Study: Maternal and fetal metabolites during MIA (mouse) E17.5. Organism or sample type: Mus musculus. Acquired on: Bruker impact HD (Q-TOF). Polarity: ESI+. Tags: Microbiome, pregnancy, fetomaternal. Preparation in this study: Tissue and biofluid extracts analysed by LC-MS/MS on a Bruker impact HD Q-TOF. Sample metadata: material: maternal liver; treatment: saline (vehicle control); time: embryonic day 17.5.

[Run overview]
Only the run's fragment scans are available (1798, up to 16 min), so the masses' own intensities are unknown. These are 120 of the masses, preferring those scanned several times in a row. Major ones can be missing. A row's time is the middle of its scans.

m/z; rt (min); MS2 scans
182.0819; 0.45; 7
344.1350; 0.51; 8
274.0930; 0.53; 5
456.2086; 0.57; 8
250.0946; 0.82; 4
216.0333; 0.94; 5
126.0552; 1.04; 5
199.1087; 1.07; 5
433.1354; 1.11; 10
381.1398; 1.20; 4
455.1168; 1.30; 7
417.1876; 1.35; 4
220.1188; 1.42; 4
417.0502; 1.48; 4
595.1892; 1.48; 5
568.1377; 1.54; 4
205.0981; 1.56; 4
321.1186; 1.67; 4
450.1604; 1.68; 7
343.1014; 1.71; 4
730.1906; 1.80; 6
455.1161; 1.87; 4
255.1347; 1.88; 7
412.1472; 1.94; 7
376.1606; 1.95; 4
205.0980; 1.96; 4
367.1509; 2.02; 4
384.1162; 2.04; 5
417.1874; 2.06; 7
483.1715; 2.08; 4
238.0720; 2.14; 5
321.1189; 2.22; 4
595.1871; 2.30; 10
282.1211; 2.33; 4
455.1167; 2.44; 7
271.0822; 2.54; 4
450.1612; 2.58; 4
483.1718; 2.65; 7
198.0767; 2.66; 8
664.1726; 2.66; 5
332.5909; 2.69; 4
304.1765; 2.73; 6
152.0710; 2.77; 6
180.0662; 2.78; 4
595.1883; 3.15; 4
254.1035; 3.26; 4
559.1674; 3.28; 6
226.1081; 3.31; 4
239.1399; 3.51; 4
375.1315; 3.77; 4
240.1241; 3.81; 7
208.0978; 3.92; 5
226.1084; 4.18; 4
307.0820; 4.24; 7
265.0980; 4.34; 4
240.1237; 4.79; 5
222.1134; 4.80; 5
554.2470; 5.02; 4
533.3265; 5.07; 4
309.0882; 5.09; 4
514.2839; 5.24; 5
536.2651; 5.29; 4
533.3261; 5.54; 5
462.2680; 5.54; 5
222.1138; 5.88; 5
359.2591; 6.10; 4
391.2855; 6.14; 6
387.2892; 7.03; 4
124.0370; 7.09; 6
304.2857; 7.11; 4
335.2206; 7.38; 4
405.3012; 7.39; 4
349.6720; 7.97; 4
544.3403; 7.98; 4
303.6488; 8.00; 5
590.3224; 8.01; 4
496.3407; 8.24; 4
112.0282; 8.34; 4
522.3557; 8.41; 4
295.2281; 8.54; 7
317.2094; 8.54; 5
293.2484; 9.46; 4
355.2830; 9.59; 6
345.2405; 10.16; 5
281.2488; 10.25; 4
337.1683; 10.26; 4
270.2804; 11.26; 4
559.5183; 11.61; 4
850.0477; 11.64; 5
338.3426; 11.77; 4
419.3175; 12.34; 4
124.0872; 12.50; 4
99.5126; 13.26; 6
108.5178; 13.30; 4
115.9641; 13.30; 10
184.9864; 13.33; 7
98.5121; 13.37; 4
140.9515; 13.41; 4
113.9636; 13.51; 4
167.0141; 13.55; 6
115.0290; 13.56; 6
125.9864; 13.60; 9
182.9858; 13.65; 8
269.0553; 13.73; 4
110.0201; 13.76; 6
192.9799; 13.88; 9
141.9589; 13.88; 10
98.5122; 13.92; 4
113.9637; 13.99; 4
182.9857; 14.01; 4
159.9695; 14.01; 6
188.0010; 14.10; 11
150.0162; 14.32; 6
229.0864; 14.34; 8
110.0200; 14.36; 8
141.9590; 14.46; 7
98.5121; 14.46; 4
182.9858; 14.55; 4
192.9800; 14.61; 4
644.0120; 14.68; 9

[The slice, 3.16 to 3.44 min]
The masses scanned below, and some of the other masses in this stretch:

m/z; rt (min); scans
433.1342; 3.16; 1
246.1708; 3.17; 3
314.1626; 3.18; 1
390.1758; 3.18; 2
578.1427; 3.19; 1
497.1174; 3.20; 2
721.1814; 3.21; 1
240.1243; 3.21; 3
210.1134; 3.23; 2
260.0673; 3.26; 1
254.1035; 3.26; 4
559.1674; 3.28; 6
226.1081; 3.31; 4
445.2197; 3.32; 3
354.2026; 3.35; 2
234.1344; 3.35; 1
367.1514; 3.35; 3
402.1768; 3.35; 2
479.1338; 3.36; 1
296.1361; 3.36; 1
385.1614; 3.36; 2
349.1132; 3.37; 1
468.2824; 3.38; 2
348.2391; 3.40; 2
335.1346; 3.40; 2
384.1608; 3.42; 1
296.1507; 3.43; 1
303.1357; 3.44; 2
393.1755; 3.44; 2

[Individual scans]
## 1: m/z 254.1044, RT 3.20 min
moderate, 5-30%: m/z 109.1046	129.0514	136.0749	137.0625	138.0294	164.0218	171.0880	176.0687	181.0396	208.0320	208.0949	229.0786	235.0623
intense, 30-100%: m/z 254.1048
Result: No annotation.

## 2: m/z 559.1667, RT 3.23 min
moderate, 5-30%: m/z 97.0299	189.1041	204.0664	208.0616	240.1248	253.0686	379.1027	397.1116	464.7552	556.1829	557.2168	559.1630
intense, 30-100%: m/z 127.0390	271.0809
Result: Losses from the precursor: C6H10O5 to 397.1116, C6H12O6 to 379.1027.

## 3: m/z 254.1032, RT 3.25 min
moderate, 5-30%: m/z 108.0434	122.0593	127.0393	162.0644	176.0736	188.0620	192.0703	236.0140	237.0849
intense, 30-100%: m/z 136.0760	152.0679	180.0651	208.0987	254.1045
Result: Low-mass fragments fit 136.0760 C8H10NO+, 127.0393 C6H7O3+. Possible markers: 136.0760 (tyrosine immonium). Ranked ion formulas (unconfirmed): C12H16NO5+ 0.39.

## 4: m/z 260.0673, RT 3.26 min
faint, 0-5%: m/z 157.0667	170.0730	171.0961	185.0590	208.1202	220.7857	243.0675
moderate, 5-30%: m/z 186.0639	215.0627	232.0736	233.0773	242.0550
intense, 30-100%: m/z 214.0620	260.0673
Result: C12H10N3O4+; most likely C12H9N3O4 as [M+H]+. No structure assigned.

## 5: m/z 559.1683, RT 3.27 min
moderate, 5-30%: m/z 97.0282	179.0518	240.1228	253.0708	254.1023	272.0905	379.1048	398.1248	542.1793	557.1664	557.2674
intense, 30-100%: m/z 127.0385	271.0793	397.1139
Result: Losses from the precursor: C6H10O5 to 397.1139, C6H12O6 to 379.1048.

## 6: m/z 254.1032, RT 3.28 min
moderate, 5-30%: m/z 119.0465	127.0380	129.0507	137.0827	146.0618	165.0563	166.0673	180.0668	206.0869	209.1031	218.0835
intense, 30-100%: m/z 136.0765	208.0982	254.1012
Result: Tentatively N-Lactoyl-tyrosine (N-Lac-Tyr), CC(O)C(=O)NC(Cc1ccc(O)cc1)C(=O)O or a related isomer (C12H15NO5, [M+H]+). Likely class: Carboxylic acids and derivatives.
Peak formulas, by exact mass: 136.0765 C8H10NO+; 180.0668 C9H10NO3+ (C3H6O2 lost); 208.0982 C11H14NO3+ (CH2O2 lost); 254.1012 C12H16NO5+ (precursor)
Possible structures for C12H15NO5 [M+H]+ (probability): N-Lactoyl-tyrosine (N-Lac-Tyr), CC(O)C(=O)NC(Cc1ccc(O)cc1)C(=O)O 0.43; COCC(=O)NC(Cc1ccc(O)cc1)C(=O)O 0.16; none of these 0.41

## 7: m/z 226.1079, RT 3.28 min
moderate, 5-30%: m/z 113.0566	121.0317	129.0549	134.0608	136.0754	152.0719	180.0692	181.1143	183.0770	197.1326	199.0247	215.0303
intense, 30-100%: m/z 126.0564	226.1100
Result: Low-mass fragments fit 129.0549 C6H9O3+.

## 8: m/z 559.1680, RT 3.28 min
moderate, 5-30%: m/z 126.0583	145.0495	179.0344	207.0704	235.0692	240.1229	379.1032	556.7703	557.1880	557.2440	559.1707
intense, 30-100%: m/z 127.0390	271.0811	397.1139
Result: Losses from the precursor: C6H10O5 to 397.1139, C6H12O6 to 379.1032.

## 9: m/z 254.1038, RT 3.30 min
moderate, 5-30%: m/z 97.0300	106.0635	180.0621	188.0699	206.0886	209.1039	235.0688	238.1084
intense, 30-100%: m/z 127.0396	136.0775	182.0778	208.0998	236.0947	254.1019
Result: Best ion formula, uncertain: C12H16NO5+.

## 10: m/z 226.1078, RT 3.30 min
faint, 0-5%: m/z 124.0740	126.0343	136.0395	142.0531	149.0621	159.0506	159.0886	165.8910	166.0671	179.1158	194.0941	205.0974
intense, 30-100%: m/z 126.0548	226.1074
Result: Best ion formula, uncertain: C11H16NO4+.
Peak formulas, by exact mass: 126.0548 C6H8NO2+; 136.0395 C7H6NO2+ (C4H10O2 lost); 226.1074 C11H16NO4+ (precursor)

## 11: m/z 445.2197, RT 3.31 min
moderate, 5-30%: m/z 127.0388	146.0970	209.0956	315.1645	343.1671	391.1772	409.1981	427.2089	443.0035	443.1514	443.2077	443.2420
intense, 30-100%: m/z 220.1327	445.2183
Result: Losses from the precursor: H2O to 427.2089, 2 H2O to 409.1981. Ranked ion formulas (unconfirmed): C20H33N2O9+ 0.75. Top candidate: [M+H]+ of C20H32N2O9. If C20H33N2O9+: fragments: 427.2089 C20H31N2O8+, 409.1981 C20H29N2O7+, 343.1671 C19H23N2O4+, 315.1645 C12H27O9+, 220.1327 C13H18NO2+, 209.0956 C15H13O+, 146.0970 C10H12N+, 127.0388 C6H7O3+.

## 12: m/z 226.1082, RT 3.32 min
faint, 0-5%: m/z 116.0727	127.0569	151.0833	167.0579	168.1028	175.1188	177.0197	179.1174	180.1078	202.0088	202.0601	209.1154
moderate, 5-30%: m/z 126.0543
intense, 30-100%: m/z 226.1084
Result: C11H16NO4+; most likely C11H15NO4 as [M+H]+. No structure assigned. A better scan would help confirm this.
Peak formulas, by exact mass: 126.0543 C6H8NO2+; 168.1028 C9H14NO2+ (C2H2O2 lost); 226.1084 C11H16NO4+ (precursor)

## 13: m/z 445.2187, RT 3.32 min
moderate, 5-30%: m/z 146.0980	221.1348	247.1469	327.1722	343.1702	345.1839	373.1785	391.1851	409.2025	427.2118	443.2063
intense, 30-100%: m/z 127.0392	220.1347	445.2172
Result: Losses from the precursor: 3 H2O to 391.1851.

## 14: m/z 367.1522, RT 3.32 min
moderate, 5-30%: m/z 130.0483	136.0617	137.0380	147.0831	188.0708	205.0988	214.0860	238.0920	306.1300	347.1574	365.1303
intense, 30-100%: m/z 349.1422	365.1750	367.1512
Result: Losses from the precursor: H2O to 349.1422, C6H10O5 to 205.0988.

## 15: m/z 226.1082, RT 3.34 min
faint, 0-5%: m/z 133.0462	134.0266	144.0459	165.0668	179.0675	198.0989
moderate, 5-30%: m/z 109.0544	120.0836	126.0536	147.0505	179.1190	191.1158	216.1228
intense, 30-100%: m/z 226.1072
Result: Best ion formula, uncertain: C11H16NO4+. A better scan would help confirm this.

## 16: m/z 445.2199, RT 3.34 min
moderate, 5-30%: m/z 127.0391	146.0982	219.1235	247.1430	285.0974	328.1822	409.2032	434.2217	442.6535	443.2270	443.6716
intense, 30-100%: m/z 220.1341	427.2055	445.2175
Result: No confident match or formula.

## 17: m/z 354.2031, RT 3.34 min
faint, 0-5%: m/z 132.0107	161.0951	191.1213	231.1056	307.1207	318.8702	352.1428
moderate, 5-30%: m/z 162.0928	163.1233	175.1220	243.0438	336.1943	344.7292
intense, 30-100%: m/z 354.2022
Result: Low-mass fragments fit 163.1233 C10H15N2+.

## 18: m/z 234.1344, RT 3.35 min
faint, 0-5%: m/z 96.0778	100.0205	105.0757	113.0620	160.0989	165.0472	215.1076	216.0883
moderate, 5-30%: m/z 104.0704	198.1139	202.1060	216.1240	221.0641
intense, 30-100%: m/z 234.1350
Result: Tentatively Hopantenic acid, CC(C)(CO)C(O)C(=O)NCCCC(=O)O (C10H19NO5, [M+H]+).

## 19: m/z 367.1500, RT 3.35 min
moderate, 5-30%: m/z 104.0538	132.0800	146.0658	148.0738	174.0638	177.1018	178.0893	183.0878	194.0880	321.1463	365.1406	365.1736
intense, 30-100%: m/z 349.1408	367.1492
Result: Not annotated.

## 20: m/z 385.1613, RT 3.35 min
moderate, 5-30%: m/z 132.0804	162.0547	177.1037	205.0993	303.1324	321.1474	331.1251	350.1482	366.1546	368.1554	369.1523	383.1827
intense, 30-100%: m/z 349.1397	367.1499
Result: Losses from the precursor: H2O to 367.1499, 2 H2O to 349.1397. Low-mass fragments fit 132.0804 C9H10N+.

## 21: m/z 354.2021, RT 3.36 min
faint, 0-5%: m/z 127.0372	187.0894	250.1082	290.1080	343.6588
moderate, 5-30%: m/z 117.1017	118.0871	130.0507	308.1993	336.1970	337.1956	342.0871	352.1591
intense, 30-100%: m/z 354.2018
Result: Low-mass fragments fit 130.0507 C5H8NO3+, 118.0871 C5H12NO2+, 117.1017 C5H13N2O+.

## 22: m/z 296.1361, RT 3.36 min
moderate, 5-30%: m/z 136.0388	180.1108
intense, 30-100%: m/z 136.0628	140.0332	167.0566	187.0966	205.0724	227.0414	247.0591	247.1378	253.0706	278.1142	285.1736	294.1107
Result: Losses from the precursor: C3H9NO2 to 205.0724.

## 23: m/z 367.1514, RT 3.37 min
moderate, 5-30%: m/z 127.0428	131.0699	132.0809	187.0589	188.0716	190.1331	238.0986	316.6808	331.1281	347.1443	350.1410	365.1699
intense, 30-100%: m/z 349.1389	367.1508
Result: Best ion formula, uncertain: C20H24NaO5+. A better scan would help confirm this.

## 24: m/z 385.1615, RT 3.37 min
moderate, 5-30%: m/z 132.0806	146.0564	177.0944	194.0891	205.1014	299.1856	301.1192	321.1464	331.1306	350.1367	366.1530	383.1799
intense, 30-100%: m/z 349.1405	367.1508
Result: Losses from the precursor: H2O to 367.1508, 2 H2O to 349.1405, 3 H2O to 331.1306, CH2O2 + H2O to 321.1464. Ranked ion formulas (unconfirmed): C17H25N2O8+ 0.71. Top candidate: [M+H]+ of C17H24N2O8. If C17H25N2O8+: fragment formulas: 367.1508 C17H23N2O7+, 349.1405 C17H21N2O6+, 331.1306 C17H19N2O5+, 321.1464 C16H21N2O5+, 301.1192 C16H17N2O4+, 205.1014 C16H13+, 132.0806 C9H10N+.

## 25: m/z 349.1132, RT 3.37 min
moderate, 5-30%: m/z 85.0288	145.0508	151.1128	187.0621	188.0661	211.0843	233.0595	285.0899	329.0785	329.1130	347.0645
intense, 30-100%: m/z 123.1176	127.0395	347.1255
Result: Best ion formula, uncertain: C14H21O10+.
Peak formulas, by exact mass: 85.0288 C4H5O2+; 123.1176 C9H15+; 127.0395 C6H7O3+; 151.1128 C10H15O+

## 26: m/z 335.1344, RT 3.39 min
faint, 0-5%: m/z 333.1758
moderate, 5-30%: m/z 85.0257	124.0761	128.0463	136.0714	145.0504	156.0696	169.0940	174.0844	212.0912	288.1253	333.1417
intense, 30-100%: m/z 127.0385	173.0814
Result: Best ion formula, uncertain: C14H23O9+.
Peak formulas, by exact mass: 127.0385 C6H7O3+; 145.0504 C6H9O4+; 173.0814 C8H13O4+

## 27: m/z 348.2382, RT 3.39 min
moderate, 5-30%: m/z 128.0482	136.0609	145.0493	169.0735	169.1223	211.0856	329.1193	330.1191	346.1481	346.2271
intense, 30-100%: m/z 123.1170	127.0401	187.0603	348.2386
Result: Low-mass fragments fit 127.0401 C6H7O3+, 123.1170 C9H15+.

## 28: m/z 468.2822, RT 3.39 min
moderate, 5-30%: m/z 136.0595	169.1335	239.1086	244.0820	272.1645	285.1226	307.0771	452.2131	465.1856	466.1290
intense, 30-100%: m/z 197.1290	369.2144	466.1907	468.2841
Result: Not annotated.

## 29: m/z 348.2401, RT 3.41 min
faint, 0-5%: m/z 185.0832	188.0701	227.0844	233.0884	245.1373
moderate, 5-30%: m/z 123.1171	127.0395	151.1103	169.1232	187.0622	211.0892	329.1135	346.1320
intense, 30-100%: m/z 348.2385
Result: Low-mass fragments fit 169.1232 C10H17O2+, 127.0395 C6H7O3+, 123.1171 C9H15+.

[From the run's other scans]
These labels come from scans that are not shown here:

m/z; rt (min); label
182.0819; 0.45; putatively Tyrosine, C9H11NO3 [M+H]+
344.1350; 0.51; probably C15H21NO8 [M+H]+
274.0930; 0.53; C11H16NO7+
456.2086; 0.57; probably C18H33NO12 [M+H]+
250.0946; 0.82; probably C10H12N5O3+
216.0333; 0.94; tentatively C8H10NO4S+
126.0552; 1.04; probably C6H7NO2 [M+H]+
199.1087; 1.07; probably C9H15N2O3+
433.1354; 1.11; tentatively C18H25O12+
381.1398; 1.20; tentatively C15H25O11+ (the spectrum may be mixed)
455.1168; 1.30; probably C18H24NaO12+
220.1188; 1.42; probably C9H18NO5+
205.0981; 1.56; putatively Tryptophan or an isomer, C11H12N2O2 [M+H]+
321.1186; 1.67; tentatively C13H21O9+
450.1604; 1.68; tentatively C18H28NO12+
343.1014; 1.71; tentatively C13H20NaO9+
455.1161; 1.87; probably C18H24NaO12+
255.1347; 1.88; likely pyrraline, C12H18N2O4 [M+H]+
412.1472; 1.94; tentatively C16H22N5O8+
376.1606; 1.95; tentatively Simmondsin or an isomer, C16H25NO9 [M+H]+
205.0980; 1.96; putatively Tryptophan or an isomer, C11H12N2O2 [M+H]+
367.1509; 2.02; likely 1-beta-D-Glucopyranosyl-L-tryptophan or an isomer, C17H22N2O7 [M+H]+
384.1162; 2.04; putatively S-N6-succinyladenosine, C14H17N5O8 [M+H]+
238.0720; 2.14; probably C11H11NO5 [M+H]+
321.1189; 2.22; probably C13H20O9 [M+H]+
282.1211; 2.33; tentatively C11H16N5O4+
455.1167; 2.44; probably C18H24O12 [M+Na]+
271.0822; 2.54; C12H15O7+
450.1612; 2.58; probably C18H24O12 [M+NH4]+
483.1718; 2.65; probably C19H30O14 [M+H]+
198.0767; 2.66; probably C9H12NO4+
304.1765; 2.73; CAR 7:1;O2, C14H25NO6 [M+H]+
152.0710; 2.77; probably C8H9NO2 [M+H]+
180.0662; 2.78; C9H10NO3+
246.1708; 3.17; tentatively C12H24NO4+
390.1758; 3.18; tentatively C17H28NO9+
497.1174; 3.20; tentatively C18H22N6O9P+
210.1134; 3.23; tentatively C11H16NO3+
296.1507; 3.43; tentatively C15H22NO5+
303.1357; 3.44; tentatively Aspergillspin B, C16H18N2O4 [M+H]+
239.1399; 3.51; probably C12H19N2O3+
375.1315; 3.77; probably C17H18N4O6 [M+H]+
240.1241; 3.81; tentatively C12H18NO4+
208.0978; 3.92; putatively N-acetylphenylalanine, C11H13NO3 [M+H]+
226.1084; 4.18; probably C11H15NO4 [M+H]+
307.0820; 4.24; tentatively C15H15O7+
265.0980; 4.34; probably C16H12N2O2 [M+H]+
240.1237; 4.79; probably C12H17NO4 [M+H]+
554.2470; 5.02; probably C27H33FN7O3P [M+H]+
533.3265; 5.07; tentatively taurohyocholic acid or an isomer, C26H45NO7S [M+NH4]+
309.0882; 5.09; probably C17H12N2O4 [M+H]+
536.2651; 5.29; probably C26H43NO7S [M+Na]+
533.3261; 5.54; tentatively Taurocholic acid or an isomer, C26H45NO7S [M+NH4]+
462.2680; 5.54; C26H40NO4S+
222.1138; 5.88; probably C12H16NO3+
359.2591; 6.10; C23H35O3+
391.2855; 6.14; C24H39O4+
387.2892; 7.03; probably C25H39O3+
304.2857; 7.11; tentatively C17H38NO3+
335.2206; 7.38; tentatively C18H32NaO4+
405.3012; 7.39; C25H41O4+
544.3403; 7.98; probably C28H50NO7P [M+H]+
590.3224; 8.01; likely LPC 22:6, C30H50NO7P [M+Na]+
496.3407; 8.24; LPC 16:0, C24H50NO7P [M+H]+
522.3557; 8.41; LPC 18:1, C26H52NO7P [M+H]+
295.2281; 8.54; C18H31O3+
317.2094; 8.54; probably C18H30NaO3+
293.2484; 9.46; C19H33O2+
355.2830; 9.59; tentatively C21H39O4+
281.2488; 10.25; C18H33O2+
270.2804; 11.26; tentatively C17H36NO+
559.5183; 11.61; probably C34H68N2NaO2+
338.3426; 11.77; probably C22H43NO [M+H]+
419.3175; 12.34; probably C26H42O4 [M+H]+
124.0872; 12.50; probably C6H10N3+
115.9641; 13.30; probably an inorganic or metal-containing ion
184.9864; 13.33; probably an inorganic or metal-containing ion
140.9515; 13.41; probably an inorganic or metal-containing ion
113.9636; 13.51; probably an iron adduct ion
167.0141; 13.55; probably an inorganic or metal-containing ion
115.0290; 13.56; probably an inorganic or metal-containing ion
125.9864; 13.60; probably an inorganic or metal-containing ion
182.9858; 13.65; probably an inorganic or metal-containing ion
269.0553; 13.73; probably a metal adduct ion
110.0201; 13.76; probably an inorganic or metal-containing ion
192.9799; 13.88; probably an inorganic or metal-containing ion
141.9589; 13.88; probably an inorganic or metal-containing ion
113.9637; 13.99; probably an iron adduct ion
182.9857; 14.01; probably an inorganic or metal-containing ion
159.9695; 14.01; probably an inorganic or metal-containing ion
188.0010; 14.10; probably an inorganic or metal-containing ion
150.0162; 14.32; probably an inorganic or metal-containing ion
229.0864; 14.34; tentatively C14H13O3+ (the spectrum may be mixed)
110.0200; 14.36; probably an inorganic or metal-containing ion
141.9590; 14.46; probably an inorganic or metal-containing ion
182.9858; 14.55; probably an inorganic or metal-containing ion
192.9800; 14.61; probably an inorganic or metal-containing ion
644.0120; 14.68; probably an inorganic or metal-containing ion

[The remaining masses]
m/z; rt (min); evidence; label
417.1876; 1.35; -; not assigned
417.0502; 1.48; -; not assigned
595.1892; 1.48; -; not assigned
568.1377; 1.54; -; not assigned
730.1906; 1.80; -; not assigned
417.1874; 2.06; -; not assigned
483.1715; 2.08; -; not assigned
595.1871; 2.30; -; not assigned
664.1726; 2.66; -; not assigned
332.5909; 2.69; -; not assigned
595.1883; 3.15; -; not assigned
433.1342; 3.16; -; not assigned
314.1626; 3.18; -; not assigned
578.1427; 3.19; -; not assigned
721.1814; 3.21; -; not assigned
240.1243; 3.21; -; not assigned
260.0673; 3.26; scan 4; probably C12H9N3O4 [M+H]+
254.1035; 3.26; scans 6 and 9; tentatively N-Lactoyl-tyrosine (N-Lac-Tyr) or an isomer, C12H15NO5 [M+H]+
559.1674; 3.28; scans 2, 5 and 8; not assigned
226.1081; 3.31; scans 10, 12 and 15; probably C11H15NO4 [M+H]+
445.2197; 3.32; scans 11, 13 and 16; not assigned
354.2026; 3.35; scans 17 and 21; not assigned
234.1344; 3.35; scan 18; tentatively Hopantenic acid, C10H19NO5 [M+H]+
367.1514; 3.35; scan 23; tentatively C20H24NaO5+
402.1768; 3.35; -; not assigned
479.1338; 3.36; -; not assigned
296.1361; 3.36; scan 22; not assigned
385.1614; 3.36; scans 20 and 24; not assigned
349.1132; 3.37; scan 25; tentatively C14H21O10+
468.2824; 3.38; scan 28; not assigned
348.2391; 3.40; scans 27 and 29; not assigned
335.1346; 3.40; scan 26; tentatively C14H23O9+
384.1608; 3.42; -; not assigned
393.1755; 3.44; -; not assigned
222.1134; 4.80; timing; probably [M+H-H2O]+ of the molecule that gives 240.1237 (C12H17NO4)
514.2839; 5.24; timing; probably [M+H]+ of the molecule that gives 536.2651 (C26H43NO7S)
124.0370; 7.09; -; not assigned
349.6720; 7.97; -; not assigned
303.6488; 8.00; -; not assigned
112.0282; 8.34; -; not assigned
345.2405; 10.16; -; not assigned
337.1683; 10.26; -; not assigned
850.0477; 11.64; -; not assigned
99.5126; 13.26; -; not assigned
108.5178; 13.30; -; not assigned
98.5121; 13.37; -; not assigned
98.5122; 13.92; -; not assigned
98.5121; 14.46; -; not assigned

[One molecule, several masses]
- At 4.79 min, 2 masses probably come from one molecule, C12H17NO4: 240.1237 [M+H]+ and 222.1134 [M+H-H2O]+.
- At 5.29 min, 2 masses probably come from one molecule, C26H43NO7S: 536.2651 [M+Na]+ and 514.2839 [M+H]+.